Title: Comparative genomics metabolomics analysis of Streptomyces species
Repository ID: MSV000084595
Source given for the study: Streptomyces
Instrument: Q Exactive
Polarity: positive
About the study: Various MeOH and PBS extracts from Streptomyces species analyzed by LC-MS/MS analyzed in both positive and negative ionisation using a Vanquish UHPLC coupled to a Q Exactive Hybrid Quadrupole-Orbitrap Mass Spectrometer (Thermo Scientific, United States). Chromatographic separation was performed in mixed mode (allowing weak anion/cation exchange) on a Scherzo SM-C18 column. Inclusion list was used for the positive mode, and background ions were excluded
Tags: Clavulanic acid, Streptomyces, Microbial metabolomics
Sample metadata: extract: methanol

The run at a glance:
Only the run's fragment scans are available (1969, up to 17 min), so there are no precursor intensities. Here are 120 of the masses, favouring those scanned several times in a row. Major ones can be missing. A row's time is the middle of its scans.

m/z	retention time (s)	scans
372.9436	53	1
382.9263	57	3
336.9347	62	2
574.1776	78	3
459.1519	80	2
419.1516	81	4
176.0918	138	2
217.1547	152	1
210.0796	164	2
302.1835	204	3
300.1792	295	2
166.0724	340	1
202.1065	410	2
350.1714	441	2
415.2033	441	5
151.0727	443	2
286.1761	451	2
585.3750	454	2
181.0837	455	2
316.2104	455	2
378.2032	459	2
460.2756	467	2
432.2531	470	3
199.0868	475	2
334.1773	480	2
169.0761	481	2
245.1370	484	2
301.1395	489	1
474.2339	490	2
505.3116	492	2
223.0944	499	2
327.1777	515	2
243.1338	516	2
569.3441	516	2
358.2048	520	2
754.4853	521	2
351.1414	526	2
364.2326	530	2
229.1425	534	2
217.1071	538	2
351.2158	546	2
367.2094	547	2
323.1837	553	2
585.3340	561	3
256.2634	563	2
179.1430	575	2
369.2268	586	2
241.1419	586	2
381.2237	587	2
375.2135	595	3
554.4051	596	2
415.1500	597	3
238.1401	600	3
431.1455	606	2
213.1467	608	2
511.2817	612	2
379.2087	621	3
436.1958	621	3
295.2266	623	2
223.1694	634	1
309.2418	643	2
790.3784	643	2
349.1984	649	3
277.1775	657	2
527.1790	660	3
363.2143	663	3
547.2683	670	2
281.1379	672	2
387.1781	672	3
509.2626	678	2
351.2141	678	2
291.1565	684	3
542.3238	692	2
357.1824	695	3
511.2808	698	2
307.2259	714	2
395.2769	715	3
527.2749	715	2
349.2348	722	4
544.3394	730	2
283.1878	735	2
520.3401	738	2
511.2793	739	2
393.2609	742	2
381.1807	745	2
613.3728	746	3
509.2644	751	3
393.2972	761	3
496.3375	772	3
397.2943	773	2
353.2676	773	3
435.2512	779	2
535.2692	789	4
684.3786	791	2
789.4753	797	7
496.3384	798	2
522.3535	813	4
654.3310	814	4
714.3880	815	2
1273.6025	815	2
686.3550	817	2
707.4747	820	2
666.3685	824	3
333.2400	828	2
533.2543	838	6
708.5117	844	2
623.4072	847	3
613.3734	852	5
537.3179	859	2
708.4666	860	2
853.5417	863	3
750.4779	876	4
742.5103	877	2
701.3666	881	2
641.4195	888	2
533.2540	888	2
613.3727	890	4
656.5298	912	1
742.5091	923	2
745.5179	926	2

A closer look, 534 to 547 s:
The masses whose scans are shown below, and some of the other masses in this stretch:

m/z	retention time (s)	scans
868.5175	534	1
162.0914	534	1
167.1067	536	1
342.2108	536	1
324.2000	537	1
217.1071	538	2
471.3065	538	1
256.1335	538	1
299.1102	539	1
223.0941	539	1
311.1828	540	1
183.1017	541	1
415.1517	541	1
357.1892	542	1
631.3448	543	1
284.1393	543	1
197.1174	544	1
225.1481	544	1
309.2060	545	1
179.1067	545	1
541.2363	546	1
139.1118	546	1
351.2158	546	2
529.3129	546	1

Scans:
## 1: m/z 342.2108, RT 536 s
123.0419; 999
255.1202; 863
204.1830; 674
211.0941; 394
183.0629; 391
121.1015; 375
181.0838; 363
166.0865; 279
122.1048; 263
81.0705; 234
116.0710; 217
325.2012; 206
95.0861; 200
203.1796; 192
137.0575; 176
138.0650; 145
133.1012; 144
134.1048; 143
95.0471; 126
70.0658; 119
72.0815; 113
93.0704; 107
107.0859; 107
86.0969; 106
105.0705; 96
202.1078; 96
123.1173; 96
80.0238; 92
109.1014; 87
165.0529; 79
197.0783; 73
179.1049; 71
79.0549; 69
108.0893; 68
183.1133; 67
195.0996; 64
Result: Small ions: 133.1012 C10H13+, 123.1173 C9H15+, 121.1015 C9H13+, 116.0710 C5H10NO2+, 109.1014 C8H13+, 107.0859 C8H11+, 105.0705 C8H9+, 95.0861 C7H11+, 93.0704 C7H9+, 86.0969 C5H12N+, 81.0705 C6H9+, 79.0549 C6H7+.

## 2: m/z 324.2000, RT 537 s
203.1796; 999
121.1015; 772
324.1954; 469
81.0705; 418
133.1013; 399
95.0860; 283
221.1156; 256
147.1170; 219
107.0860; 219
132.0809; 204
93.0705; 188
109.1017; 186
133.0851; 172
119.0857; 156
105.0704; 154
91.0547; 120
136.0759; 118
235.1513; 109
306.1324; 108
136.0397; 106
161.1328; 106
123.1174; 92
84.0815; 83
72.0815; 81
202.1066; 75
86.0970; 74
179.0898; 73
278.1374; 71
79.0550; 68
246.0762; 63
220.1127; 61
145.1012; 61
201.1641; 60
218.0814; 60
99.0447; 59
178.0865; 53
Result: Small ions: 161.1328 C12H17+, 147.1170 C11H15+, 145.1012 C11H13+, 136.0759 C8H10NO+, 133.1013 C10H13+, 132.0809 C9H10N+, 123.1174 C9H15+, 121.1015 C9H13+, 119.0857 C9H11+, 109.1017 C8H13+, 107.0860 C8H11+, 105.0704 C8H9+, 99.0447 C5H7O2+, 95.0860 C7H11+, 93.0705 C7H9+, 91.0547 C7H7+, 86.0970 C5H12N+, 84.0815 C5H10N+, 81.0705 C6H9+, 72.0815 C4H10N+. Formula candidates: C18H30NO2S+, score 0.33.

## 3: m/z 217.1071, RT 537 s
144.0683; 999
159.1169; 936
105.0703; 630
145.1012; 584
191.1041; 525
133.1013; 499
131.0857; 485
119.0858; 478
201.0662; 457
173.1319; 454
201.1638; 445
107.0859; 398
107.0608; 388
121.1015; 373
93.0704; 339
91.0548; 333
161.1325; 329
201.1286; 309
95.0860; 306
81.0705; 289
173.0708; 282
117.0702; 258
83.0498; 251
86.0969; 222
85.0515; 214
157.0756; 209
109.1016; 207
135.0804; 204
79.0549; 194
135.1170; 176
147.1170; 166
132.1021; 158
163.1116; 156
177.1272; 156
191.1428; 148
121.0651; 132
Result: Small ions: 173.0708 C10H9N2O+, 163.1116 C11H15O+, 147.1170 C11H15+, 109.1016 C8H13+, 107.0859 C8H11+, 107.0608 C6H7N2+, 95.0860 C7H11+, 93.0704 C7H9+, 91.0548 C7H7+, 86.0969 C5H12N+, 83.0498 C5H7O+, 81.0705 C6H9+, 79.0549 C6H7+. Possible markers: 91.0548 (benzyl or tropylium), 86.0969 (leucine or isoleucine immonium).

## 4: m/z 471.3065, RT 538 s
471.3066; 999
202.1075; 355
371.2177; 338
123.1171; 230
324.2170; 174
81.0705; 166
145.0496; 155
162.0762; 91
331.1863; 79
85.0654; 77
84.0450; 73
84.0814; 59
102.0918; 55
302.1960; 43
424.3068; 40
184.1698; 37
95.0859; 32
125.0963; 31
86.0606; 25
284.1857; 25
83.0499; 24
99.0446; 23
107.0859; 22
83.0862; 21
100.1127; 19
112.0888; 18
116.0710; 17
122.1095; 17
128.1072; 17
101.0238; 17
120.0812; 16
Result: Tentative composition C24H43N2O7+. Estimated probability 0.78.
Peak assignments: 471.3066: C24H43N2O7+ (precursor) | 371.2177: C18H31N2O6+ | 331.1863: C15H27N2O6+ | 324.2170: C18H30NO4+ | 302.1960: C15H28NO5+ | 284.1857: C15H26NO4+ | 202.1075: C9H16NO4+ | 184.1698: C11H22NO+ | 162.0762: C6H12NO4+ | 145.0496: C6H9O4+ | 128.1072: C7H14NO+ | 125.0963: C8H13O+ | 123.1171: C9H15+ | 120.0812: C8H10N+ | 116.0710: C5H10NO2+ | 107.0859: C8H11+ | 102.0918: C5H12NO+ | 101.0238: C4H5O3+ | 100.1127: C6H14N+ | 99.0446: C5H7O2+ | 95.0859: C7H11+ | 86.0606: C4H8NO+ | 85.0654: C5H9O+ | 84.0814: C5H10N+ | 84.0450: C4H6NO+ | 83.0862: C6H11+ | 83.0499: C5H7O+ | 81.0705: C6H9+

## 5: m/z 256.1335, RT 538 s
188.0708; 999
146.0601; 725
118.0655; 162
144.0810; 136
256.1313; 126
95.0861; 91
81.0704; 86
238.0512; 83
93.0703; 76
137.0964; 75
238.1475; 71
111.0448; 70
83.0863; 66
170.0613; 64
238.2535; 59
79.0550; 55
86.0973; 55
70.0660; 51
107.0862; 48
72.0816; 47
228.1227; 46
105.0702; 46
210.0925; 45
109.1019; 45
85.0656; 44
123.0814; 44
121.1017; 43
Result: The ion is C16H18NO2+. Estimated probability 0.99.
Peak assignments: 256.1313: C16H18NO2+ (precursor) | 210.0925: C14H12NO+ loss of C2H6O | 188.0708: C11H10NO2+ loss of C5H8 | 170.0613: C11H8NO+ loss of C5H10O | 146.0601: C9H8NO+ | 144.0810: C10H10N+ | 137.0964: C9H13O+ | 123.0814: C8H11O+ | 121.1017: C9H13+ | 118.0655: C8H8N+ | 111.0448: C6H7O2+ | 109.1019: C8H13+ | 107.0862: C8H11+ | 105.0702: C8H9+ | 95.0861: C7H11+ | 93.0703: C7H9+ | 86.0973: C5H12N+ | 85.0656: C5H9O+ | 83.0863: C6H11+ | 81.0704: C6H9+ | 79.0550: C6H7+ | 72.0816: C4H10N+ | 70.0660: C4H8N+

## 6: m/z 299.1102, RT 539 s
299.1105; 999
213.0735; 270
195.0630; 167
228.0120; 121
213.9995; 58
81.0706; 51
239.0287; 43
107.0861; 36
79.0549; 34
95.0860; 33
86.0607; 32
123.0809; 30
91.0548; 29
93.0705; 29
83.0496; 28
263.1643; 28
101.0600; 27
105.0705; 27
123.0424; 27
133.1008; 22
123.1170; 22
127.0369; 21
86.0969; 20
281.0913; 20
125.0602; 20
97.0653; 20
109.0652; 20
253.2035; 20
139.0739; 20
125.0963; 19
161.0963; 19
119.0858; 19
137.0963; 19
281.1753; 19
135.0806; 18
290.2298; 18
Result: Ion C12H20NaO7+, likely [M+Na]+ of C12H20O7; structure open. Estimated probability 0.97.
Candidates for C12H20O7 [M+Na]+, with the chance of each: 3R-[3R-(3R-Hydroxybutyryloxy)-butyryloxy)buteric acid, CC(O)CC(=O)OC(C)CC(=O)OC(C)CC(=O)O (0.15) | not listed (0.85)
Peak assignments: 299.1105: C12H20NaO7+ (precursor) | 213.0735: C8H14NaO5+ loss of C4H6O2 | 195.0630: C8H12NaO4+ | 161.0963: C11H13O+ | 139.0739: C6H12NaO2+ | 137.0963: C9H13O+ | 135.0806: C9H11O+ | 133.1008: C10H13+ | 127.0369: C4H8NaO3+ | 125.0963: C8H13O+ | 125.0602: C7H9O2+ | 123.1170: C9H15+ | 123.0809: C8H11O+ | 123.0424: C5H8NaO2+ | 119.0858: C9H11+ | 109.0652: C7H9O+ | 107.0861: C8H11+ | 105.0705: C8H9+ | 101.0600: C5H9O2+ | 97.0653: C6H9O+ | 95.0860: C7H11+ | 93.0705: C7H9+ | 91.0548: C7H7+ | 83.0496: C5H7O+ | 81.0706: C6H9+ | 79.0549: C6H7+

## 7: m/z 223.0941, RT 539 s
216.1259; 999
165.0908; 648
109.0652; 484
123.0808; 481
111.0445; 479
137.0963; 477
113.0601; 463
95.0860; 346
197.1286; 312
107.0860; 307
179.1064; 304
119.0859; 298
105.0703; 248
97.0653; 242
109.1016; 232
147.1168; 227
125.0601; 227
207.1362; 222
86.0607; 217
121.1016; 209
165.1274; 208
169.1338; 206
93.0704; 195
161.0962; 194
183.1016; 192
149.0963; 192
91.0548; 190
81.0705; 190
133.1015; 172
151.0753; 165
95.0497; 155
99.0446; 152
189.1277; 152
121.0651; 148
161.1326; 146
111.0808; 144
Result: Small ions: 137.0963 C9H13O+, 125.0601 C7H9O2+, 123.0808 C8H11O+, 121.1016 C9H13+, 113.0601 C6H9O2+, 111.0808 C7H11O+, 111.0445 C6H7O2+, 109.1016 C8H13+, 109.0652 C7H9O+, 107.0860 C8H11+, 99.0446 C5H7O2+, 97.0653 C6H9O+, 95.0860 C7H11+, 95.0497 C6H7O+, 93.0704 C7H9+, 86.0607 C4H8NO+, 81.0705 C6H9+.

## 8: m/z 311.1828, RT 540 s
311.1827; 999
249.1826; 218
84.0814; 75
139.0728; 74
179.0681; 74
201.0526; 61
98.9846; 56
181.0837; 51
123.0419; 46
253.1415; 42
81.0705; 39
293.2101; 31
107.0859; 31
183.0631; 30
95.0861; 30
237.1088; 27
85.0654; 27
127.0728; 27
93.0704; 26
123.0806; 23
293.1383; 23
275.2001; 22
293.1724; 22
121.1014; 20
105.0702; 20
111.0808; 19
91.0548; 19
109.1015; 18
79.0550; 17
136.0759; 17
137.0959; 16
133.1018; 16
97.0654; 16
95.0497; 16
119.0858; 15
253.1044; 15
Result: Losses from the precursor: H2O to 293.1724. Small ions: 136.0759 C8H10NO+, 133.1018 C10H13+, 121.1014 C9H13+, 119.0858 C9H11+, 111.0808 C7H11O+, 109.1015 C8H13+, 107.0859 C8H11+, 105.0702 C8H9+, 97.0654 C6H9O+, 95.0861 C7H11+, 95.0497 C6H7O+, 93.0704 C7H9+, 91.0548 C7H7+, 85.0654 C5H9O+, 84.0814 C5H10N+, 81.0705 C6H9+. Possible markers: 84.0814 (lysine or pipecolate immonium).

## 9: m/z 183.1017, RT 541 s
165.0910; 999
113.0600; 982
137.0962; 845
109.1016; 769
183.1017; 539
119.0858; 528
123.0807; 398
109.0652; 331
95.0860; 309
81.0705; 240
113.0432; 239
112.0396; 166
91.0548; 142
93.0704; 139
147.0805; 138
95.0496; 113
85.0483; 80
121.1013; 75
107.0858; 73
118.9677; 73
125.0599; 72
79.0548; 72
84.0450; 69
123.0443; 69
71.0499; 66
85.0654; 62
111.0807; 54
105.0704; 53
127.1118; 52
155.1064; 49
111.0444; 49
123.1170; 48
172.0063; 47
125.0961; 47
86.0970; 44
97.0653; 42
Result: The ion is C10H15O3+. Estimated probability 1.00.
Peak assignments: 183.1017: C10H15O3+ (precursor) | 165.0910: C10H13O2+ loss of H2O | 155.1064: C9H15O2+ loss of CO | 147.0805: C10H11O+ loss of 2 H2O | 137.0962: C9H13O+ loss of CH2O2 | 127.1118: C8H15O+ loss of C2O2 | 125.0961: C8H13O+ loss of C2H2O2 | 125.0599: C7H9O2+ loss of C3H6O | 123.0807: C8H11O+ loss of C2H4O2 | 123.0443: C7H7O2+ loss of C3H8O | 121.1013: C9H13+ loss of CH2O3 | 119.0858: C9H11+ loss of CH2O2 + H2O | 113.0600: C6H9O2+ loss of C4H6O | 111.0807: C7H11O+ loss of C3H4O2 | 111.0444: C6H7O2+ loss of C4H8O | 109.1016: C8H13+ loss of C2H2O3 | 109.0652: C7H9O+ loss of C3H6O2 | 107.0858: C8H11+ loss of C2H4O3 | 105.0704: C8H9+ loss of C2H6O3 | 97.0653: C6H9O+ loss of C4H6O2 | 95.0860: C7H11+ loss of C3H4O3 | 95.0496: C6H7O+ loss of C4H8O2 | 93.0704: C7H9+ loss of C3H6O3 | 91.0548: C7H7+ loss of C3H8O3 | 85.0654: C5H9O+ loss of C5H6O2 | 81.0705: C6H9+ | 79.0548: C6H7+ | 71.0499: C4H7O+

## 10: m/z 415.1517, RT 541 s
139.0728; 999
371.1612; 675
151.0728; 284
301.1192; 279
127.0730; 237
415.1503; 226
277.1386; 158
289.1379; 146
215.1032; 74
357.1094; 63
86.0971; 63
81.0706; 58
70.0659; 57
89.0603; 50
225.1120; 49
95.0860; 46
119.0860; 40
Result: Small ions: 89.0603 C4H9O2+, 86.0971 C5H12N+.

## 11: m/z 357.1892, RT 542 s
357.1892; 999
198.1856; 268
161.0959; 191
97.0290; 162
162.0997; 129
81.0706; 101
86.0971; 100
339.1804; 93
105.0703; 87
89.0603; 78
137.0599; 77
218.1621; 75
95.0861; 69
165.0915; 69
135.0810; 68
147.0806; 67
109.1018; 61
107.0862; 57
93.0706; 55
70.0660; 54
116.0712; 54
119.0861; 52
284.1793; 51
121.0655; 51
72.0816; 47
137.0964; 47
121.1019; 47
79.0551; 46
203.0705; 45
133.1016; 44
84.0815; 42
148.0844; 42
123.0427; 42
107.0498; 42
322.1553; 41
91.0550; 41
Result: Losses from the precursor: H2O to 339.1804. Small ions: 165.0915 C10H13O2+, 161.0959 C11H13O+, 137.0964 C9H13O+, 135.0810 C9H11O+, 133.1016 C10H13+, 121.1019 C9H13+, 121.0655 C8H9O+, 119.0861 C9H11+, 116.0712 C5H10NO2+, 109.1018 C8H13+, 107.0862 C8H11+, 107.0498 C7H7O+, 105.0703 C8H9+, 97.0290 C5H5O2+, 95.0861 C7H11+, 93.0706 C7H9+, 89.0603 C4H9O2+, 86.0971 C5H12N+. Possible markers: 89.0603 (polyethylene glycol unit), 86.0971 (leucine or isoleucine immonium).

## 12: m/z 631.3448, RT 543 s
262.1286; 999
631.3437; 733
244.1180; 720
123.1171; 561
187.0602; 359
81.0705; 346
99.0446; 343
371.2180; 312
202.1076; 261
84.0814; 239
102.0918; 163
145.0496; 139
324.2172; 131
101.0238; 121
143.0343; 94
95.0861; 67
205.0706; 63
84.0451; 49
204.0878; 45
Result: Small ions: 145.0496 C6H9O4+, 143.0343 C6H7O4+, 123.1171 C9H15+, 102.0918 C5H12NO+, 101.0238 C4H5O3+, 99.0446 C5H7O2+, 95.0861 C7H11+, 84.0814 C5H10N+, 81.0705 C6H9+. Possible markers: 84.0814 (lysine or pipecolate immonium).

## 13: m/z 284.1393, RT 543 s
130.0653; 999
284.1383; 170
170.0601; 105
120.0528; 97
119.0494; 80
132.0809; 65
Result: [M+H]+ of cyclo(L-Trp-L-Pro) (C16H17N3O2); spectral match. C1(=O)C(Cc2c[nH]c3ccccc23)NC(=O)C2CCCN12 A positional isomer or stereoisomer could give the same spectrum.
Peak assignments: 284.1383: C16H18N3O2+ (precursor) | 170.0601: C11H8NO+ | 132.0809: C9H10N+ | 130.0653: C9H8N+ indolylmethyl (quinolinium)

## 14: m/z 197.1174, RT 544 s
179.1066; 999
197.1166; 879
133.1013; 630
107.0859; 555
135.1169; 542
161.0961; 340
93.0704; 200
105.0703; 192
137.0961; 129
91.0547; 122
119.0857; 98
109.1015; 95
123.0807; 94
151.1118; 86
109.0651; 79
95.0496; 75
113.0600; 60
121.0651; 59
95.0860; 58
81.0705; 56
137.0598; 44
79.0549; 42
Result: [M+H]+, C11H16O3, CC1(C)CC(O)CC2(C)OC(=O)C=C12, Loliolide [level 2] Isomers are not excluded. (Benzofurans).
Peak assignments: 197.1166: C11H17O3+ (precursor) | 179.1066: C11H15O2+ loss of H2O | 161.0961: C11H13O+ loss of 2 H2O | 151.1118: C10H15O+ loss of CH2O2 | 137.0961: C9H13O+ loss of C2H4O2 | 137.0598: C8H9O2+ loss of C3H8O | 135.1169: C10H15+ loss of CH2O3 | 133.1013: C10H13+ loss of CH2O2 + H2O | 123.0807: C8H11O+ loss of C3H6O2 | 121.0651: C8H9O+ loss of C3H8O2 | 119.0857: C9H11+ loss of C2H6O3 | 113.0600: C6H9O2+ loss of C5H8O | 109.1015: C8H13+ loss of C3H4O3 | 109.0651: C7H9O+ loss of C4H8O2 | 107.0859: C8H11+ loss of C3H6O3 | 105.0703: C8H9+ loss of C3H8O3 | 95.0860: C7H11+ | 95.0496: C6H7O+ | 93.0704: C7H9+ | 91.0547: C7H7+ | 81.0705: C6H9+ | 79.0549: C6H7+

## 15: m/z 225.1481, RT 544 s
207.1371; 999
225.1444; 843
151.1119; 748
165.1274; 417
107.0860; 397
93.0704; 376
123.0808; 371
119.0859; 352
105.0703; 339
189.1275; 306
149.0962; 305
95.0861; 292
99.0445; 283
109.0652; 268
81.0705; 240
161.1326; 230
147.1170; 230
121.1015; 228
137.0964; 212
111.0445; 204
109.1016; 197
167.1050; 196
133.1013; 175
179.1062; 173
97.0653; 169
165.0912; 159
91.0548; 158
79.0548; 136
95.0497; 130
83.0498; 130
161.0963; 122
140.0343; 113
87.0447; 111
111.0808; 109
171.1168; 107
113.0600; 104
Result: Losses from the precursor: H2O to 207.1371, 2 H2O to 189.1275, C2H4O2 to 165.1274, CH2O2 + H2O to 161.1326. Small ions: 165.1274 C11H17O+, 161.1326 C12H17+, 151.1119 C10H15O+, 149.0962 C10H13O+, 147.1170 C11H15+, 137.0964 C9H13O+, 133.1013 C10H13+, 123.0808 C8H11O+, 121.1015 C9H13+, 119.0859 C9H11+, 113.0600 C6H9O2+, 111.0808 C7H11O+, 111.0445 C6H7O2+, 109.1016 C8H13+, 109.0652 C7H9O+, 107.0860 C8H11+, 105.0703 C8H9+, 99.0445 C5H7O2+, 97.0653 C6H9O+, 95.0861 C7H11+, 95.0497 C6H7O+, 93.0704 C7H9+, 91.0548 C7H7+, 87.0447 C4H7O2+, 81.0705 C6H9+, 79.0548 C6H7+. Possible markers: 91.0548 (benzyl or tropylium).

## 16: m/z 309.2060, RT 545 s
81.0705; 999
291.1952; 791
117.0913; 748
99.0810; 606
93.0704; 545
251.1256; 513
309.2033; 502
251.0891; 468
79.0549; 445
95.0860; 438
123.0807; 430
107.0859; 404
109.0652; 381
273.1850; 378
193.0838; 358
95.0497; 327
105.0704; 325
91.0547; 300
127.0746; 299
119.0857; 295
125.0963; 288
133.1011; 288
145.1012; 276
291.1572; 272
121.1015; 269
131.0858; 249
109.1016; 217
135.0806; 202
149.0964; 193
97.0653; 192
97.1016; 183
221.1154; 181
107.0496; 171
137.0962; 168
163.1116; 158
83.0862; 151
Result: The ion is C18H29O4+. Estimated probability 0.99.
Peak assignments: 309.2033: C18H29O4+ (precursor) | 291.1952: C18H27O3+ loss of H2O | 273.1850: C18H25O2+ loss of 2 H2O | 163.1116: C11H15O+ | 149.0964: C10H13O+ | 145.1012: C11H13+ | 137.0962: C9H13O+ | 135.0806: C9H11O+ | 133.1011: C10H13+ | 131.0858: C10H11+ | 127.0746: C7H11O2+ | 125.0963: C8H13O+ | 123.0807: C8H11O+ | 121.1015: C9H13+ | 119.0857: C9H11+ | 117.0913: C6H13O2+ | 109.1016: C8H13+ | 109.0652: C7H9O+ | 107.0859: C8H11+ | 107.0496: C7H7O+ | 105.0704: C8H9+ | 99.0810: C6H11O+ | 97.1016: C7H13+ | 97.0653: C6H9O+ | 95.0860: C7H11+ | 95.0497: C6H7O+ | 93.0704: C7H9+ | 91.0547: C7H7+ | 83.0862: C6H11+ | 81.0705: C6H9+ | 79.0549: C6H7+

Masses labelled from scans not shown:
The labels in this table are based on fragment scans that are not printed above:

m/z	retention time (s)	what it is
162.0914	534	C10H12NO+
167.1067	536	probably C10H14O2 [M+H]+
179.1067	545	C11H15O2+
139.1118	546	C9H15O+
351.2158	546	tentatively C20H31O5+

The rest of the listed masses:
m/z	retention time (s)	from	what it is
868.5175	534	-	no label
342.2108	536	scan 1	no label
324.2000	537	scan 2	no label
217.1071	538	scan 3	no label
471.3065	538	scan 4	tentatively C24H43N2O7+
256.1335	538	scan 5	C16H18NO2+
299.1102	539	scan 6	probably C12H20O7 [M+Na]+
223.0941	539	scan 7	no label
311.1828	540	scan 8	no label
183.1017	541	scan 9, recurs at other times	C10H15O3+ (perhaps background, or a peak's tail)
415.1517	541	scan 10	no label
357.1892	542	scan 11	no label
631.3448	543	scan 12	no label
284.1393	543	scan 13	putatively cyclo(L-Trp-L-Pro), C16H17N3O2 [M+H]+
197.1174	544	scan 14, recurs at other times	putatively Loliolide, C11H16O3 [M+H]+ (perhaps background, or a peak's tail)
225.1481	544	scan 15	no label
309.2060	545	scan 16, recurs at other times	C18H29O4+ (perhaps background, or a peak's tail)
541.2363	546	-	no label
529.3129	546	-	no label